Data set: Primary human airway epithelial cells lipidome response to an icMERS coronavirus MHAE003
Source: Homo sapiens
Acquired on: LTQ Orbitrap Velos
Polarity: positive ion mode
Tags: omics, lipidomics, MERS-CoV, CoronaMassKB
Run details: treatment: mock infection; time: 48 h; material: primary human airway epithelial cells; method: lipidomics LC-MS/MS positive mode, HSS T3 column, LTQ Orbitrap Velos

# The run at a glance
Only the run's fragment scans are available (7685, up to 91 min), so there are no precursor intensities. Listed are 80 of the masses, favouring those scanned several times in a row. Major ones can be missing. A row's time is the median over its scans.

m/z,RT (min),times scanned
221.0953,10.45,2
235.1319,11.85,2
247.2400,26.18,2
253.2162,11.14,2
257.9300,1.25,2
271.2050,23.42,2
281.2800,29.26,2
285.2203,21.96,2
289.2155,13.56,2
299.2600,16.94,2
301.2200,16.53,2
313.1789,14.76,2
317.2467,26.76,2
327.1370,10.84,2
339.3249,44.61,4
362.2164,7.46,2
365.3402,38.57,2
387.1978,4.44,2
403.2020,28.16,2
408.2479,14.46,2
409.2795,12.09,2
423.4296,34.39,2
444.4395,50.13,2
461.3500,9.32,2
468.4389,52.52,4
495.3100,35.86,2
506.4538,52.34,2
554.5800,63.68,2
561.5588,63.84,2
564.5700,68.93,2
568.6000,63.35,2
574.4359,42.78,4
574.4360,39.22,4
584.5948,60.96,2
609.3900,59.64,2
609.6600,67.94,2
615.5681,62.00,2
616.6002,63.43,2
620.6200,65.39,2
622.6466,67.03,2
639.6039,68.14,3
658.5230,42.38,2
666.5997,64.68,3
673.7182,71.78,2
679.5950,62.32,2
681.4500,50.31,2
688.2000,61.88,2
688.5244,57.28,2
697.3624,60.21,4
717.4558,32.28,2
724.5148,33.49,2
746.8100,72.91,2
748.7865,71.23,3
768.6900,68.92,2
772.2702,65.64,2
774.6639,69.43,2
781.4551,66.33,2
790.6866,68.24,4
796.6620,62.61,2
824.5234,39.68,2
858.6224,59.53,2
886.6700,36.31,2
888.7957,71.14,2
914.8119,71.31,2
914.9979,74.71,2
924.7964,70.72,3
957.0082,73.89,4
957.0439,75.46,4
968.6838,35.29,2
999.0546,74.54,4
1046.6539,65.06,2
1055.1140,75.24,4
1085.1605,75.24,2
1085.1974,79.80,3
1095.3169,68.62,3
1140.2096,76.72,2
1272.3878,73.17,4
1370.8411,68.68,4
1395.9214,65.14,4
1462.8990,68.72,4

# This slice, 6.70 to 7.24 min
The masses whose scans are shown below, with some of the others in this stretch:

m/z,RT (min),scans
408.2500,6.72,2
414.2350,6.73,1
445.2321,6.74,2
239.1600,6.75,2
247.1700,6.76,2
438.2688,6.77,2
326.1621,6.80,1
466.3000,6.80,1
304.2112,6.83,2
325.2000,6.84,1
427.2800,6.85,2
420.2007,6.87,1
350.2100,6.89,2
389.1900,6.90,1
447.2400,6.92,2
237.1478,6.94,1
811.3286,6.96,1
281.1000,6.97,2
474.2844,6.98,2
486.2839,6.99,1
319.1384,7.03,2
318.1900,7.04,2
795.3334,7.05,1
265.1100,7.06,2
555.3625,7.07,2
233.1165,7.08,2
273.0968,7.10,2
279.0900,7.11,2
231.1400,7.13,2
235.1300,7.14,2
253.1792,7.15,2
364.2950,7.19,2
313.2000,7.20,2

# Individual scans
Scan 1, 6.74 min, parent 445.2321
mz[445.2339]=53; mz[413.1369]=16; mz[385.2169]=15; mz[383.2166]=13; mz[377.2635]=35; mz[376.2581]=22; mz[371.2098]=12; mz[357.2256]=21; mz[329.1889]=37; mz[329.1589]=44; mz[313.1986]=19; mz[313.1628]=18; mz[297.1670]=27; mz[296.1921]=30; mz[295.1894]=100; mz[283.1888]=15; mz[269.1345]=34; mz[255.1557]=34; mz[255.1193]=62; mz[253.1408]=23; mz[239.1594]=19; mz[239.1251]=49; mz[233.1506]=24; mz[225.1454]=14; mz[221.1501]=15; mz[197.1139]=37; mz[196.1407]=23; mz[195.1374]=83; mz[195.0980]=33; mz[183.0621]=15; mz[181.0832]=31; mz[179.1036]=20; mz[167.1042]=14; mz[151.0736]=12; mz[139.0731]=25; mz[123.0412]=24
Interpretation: No annotation.

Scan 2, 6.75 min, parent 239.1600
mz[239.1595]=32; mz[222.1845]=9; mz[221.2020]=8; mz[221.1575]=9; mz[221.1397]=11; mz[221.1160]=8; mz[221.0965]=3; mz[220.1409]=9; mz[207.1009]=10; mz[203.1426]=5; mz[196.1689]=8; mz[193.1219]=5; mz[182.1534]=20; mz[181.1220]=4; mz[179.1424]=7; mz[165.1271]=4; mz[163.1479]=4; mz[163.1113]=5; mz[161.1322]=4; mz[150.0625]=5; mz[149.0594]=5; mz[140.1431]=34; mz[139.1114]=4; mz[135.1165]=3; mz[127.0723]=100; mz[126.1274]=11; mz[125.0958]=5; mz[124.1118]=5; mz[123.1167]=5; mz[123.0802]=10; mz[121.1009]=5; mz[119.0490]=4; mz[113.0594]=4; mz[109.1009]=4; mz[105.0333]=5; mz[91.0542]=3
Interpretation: No confident match or formula.

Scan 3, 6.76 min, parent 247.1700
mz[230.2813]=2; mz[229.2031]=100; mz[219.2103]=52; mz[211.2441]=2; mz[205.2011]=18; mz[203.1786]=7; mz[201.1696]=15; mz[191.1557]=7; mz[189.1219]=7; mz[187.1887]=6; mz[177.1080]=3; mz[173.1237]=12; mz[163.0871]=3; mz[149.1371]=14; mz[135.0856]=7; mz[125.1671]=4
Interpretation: Tentative composition C16H23O2+. This scan alone may not settle the call. Much of the strong signal is not assigned to this ion.

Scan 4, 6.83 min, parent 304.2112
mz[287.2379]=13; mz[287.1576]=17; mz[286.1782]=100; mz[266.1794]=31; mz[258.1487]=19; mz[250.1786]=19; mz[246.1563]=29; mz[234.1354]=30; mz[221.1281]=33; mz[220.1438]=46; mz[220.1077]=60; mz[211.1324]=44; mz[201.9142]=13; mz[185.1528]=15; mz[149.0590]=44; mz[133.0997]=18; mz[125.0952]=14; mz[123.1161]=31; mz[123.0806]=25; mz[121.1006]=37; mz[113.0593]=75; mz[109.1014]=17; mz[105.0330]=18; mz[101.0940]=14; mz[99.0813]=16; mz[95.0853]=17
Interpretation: Fragments with one fitting formula: 123.1161 C9H15+, 109.1014 C8H13+, 95.0853 C7H11+. Candidate ion formulas, none certain: C15H30NO5+ 0.35.

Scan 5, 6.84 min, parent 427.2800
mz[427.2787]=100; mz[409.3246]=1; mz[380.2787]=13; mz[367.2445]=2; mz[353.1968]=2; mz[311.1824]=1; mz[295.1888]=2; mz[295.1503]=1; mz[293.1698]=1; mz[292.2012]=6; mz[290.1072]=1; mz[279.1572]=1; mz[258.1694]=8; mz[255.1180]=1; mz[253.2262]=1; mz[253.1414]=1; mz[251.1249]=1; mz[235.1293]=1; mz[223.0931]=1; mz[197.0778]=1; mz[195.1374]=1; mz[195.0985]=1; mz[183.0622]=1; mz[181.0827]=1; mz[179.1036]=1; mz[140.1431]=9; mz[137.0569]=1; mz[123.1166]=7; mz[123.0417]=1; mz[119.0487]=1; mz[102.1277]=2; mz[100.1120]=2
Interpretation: Fragments with one fitting formula: 140.1431 C9H18N+, 123.1166 C9H15+, 102.1277 C6H16N+, 100.1120 C6H14N+.

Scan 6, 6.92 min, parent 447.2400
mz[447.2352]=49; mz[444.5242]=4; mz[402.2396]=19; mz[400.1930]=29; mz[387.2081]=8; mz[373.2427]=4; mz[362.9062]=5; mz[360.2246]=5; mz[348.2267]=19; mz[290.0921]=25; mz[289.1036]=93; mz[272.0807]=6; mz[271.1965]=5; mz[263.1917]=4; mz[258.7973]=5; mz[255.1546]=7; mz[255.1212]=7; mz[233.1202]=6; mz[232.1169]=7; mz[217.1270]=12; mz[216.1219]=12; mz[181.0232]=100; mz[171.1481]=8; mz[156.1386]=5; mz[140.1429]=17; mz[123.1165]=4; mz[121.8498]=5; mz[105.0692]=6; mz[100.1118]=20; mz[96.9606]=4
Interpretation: Fragments with one fitting formula: 140.1429 C9H18N+, 105.0692 C8H9+, 100.1118 C6H14N+.

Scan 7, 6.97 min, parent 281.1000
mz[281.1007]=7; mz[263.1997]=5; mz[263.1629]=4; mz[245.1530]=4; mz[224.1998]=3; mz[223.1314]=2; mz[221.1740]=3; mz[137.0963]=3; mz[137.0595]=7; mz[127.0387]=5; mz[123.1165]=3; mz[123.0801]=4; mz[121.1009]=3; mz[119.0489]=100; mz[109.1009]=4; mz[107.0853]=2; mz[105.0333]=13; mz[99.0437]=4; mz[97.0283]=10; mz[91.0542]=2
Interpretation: Ion formula C14H17O6+; adduct and structure open. Confidence 0.95.
Peak formulas, by exact mass:
  97.0283 C5H5O2+ (C9H12O4 lost)
  105.0333 C7H5O+ (C7H12O5 lost)
  119.0489 C8H7O+ (C6H10O5 lost)
  127.0387 C6H7O3+ (C8H10O3 lost)
  137.0595 C8H9O2+ (C6H8O4 lost)
  281.1007 precursor

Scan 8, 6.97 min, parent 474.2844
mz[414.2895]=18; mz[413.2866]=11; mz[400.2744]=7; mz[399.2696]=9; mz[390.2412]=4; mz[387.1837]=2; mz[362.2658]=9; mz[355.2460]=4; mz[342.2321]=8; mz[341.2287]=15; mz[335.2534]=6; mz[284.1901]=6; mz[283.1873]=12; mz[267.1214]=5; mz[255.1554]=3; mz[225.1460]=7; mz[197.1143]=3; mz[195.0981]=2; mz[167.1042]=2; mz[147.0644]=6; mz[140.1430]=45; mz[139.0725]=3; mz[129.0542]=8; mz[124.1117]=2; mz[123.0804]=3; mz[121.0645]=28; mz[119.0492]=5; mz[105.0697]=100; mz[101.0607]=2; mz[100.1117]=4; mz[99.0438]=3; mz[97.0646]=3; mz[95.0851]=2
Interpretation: Fragments with one fitting formula: 140.1430 C9H18N+, 105.0697 C8H9+.

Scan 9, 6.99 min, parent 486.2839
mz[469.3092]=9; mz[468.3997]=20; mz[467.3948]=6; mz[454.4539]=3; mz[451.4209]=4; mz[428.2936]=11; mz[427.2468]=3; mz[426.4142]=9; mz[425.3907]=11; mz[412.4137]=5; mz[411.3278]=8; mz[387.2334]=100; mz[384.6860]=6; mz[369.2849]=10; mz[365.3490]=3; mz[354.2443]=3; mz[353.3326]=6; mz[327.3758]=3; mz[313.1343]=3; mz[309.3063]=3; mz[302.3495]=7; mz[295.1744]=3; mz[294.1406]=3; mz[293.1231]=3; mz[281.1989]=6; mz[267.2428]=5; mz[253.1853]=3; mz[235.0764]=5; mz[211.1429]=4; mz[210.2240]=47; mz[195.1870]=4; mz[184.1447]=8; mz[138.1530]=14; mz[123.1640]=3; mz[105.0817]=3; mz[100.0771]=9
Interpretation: Tentative composition C28H40NO6+. Confidence 0.59.
Peak formulas, by exact mass:
  235.0764 C16H11O2+
  387.2334 C27H31O2+
  428.2936 C27H40O4+•

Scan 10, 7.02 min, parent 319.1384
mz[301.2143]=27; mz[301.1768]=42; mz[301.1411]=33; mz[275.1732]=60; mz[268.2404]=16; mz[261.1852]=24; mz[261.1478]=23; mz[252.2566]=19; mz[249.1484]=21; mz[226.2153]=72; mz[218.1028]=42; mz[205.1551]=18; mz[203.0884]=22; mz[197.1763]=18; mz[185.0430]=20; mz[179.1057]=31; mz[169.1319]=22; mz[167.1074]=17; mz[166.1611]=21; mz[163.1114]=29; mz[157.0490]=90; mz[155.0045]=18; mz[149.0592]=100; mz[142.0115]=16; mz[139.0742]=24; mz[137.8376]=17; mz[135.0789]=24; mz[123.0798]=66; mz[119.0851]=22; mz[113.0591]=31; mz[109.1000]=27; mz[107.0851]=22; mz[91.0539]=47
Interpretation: Tentative composition C14H23O8+. This scan alone may not settle the call.

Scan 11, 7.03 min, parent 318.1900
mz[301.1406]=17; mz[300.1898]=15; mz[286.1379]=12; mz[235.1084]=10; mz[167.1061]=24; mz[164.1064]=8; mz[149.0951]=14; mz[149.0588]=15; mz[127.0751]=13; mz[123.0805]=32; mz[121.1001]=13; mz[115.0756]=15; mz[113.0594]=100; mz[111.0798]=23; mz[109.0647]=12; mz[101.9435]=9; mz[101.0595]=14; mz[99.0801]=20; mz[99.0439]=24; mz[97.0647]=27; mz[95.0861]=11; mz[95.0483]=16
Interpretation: Candidate ion formulas, none certain: C15H28NO6+ 0.58. If C15H28NO6+: fragment formulas: 167.1061 C10H15O2+, 164.1064 C10H14NO+, 149.0951 C10H13O+, 149.0588 C9H9O2+, 127.0751 C7H11O2+, 123.0805 C8H11O+, 121.1001 C9H13+, 115.0756 C6H11O2+, 113.0594 C6H9O2+, 111.0798 C7H11O+, 109.0647 C7H9O+, 101.0595 C5H9O2+, 99.0801 C6H11O+, 99.0439 C5H7O2+, 97.0647 C6H9O+, 95.0861 C7H11+, 95.0483 C6H7O+.

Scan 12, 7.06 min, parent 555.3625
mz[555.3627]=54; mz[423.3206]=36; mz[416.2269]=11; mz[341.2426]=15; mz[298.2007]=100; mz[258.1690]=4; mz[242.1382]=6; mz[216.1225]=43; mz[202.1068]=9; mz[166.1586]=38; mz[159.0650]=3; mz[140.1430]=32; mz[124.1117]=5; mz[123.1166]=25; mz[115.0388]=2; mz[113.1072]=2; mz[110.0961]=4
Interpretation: Neutral losses: C5H8O4 to 423.3206. Fragments with one fitting formula: 166.1586 C11H20N+, 140.1430 C9H18N+, 123.1166 C9H15+. Candidate ion formulas, none certain: C29H51N2O8+ 0.14.

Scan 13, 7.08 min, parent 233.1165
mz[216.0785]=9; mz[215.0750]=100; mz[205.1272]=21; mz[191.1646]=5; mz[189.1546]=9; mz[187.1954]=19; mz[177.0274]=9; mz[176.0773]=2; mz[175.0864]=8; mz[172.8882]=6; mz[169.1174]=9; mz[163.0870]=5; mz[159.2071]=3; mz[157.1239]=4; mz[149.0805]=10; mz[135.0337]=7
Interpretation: Ion formula C14H17O3+; adduct and structure open. This scan alone may not settle the call. Much of the strong signal is not assigned to this ion.

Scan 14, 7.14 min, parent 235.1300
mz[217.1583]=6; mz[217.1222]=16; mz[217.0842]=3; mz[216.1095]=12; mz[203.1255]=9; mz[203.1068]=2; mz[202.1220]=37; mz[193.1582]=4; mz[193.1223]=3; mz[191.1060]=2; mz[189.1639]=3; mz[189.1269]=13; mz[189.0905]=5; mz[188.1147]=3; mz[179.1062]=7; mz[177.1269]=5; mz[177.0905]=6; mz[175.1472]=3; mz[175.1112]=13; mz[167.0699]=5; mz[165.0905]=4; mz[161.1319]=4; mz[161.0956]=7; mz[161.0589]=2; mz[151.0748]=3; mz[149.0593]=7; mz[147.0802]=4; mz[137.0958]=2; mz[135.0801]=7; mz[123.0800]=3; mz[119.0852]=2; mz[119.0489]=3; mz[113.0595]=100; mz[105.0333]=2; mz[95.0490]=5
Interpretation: Tentative composition C14H19O3+. Confidence 0.84.
Peak formulas, by exact mass:
  95.0490 C6H7O+ (C8H12O2 lost)
  113.0595 C6H9O2+ (C8H10O lost)
  135.0801 C9H11O+ (C5H8O2 lost)
  149.0593 C9H9O2+ (C5H10O lost)
  161.0956 C11H13O+ (C3H6O2 lost)
  167.0699 C9H11O3+ (C5H8 lost)
  175.1112 C12H15O+ (C2H4O2 lost)
  177.0905 C11H13O2+ (C3H6O lost)
  177.1269 C12H17O+ (C2H2O2 lost)
  179.1062 C11H15O2+ (C3H4O lost)
  189.0905 C12H13O2+ (C2H6O lost)
  189.1269 C13H17O+ (CH2O2 lost)
  217.1222 C14H17O2+ (H2O lost)

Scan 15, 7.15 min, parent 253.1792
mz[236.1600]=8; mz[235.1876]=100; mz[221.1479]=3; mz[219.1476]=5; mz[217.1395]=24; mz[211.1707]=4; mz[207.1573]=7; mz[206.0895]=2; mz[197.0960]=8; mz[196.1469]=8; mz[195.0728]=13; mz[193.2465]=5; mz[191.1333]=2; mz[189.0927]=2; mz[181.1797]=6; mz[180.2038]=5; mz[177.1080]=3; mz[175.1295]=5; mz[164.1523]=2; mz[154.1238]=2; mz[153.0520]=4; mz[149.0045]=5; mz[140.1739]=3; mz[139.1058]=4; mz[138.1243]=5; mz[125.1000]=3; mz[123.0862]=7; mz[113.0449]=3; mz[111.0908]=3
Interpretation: Ion formula C15H25O3+; adduct and structure open. This scan alone may not settle the call. Much of the strong signal is not assigned to this ion.

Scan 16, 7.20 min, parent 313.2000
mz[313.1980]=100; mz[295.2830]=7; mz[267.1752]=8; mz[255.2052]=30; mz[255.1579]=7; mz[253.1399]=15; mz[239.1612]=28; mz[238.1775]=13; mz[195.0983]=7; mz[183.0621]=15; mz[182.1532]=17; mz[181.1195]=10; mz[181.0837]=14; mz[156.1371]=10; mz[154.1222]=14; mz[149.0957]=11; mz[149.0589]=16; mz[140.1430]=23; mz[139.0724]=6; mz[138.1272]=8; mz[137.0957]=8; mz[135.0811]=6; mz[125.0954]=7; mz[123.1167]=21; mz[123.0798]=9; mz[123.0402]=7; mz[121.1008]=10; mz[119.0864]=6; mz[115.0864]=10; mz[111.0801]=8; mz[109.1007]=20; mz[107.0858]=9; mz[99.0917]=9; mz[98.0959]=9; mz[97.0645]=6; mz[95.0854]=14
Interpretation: Tentative composition C17H29O5+.

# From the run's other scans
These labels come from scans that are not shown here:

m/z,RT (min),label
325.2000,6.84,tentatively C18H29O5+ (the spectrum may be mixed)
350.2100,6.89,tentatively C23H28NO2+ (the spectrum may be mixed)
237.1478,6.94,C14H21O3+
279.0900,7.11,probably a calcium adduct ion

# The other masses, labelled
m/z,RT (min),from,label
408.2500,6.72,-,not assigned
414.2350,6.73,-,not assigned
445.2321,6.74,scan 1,not assigned
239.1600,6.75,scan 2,not assigned
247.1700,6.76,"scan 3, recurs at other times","tentatively C16H23O2+ (the spectrum may be mixed) (perhaps background, or a peak's tail)"
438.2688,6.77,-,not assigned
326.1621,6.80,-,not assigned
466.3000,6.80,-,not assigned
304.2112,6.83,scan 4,not assigned
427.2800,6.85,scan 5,not assigned
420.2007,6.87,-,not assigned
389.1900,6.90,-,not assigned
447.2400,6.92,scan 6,not assigned
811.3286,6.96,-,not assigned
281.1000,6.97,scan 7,C14H17O6+
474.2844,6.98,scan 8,not assigned
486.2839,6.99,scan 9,tentatively C28H40NO6+
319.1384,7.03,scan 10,tentatively C14H23O8+
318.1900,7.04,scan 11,not assigned
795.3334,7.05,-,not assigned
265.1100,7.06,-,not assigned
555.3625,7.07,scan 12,not assigned
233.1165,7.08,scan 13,probably C14H17O3+ (the spectrum may be mixed)
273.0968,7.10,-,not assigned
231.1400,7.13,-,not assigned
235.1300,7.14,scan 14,tentatively C14H19O3+
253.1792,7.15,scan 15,probably C15H25O3+ (the spectrum may be mixed)
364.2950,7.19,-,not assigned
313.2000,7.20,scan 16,tentatively C17H29O5+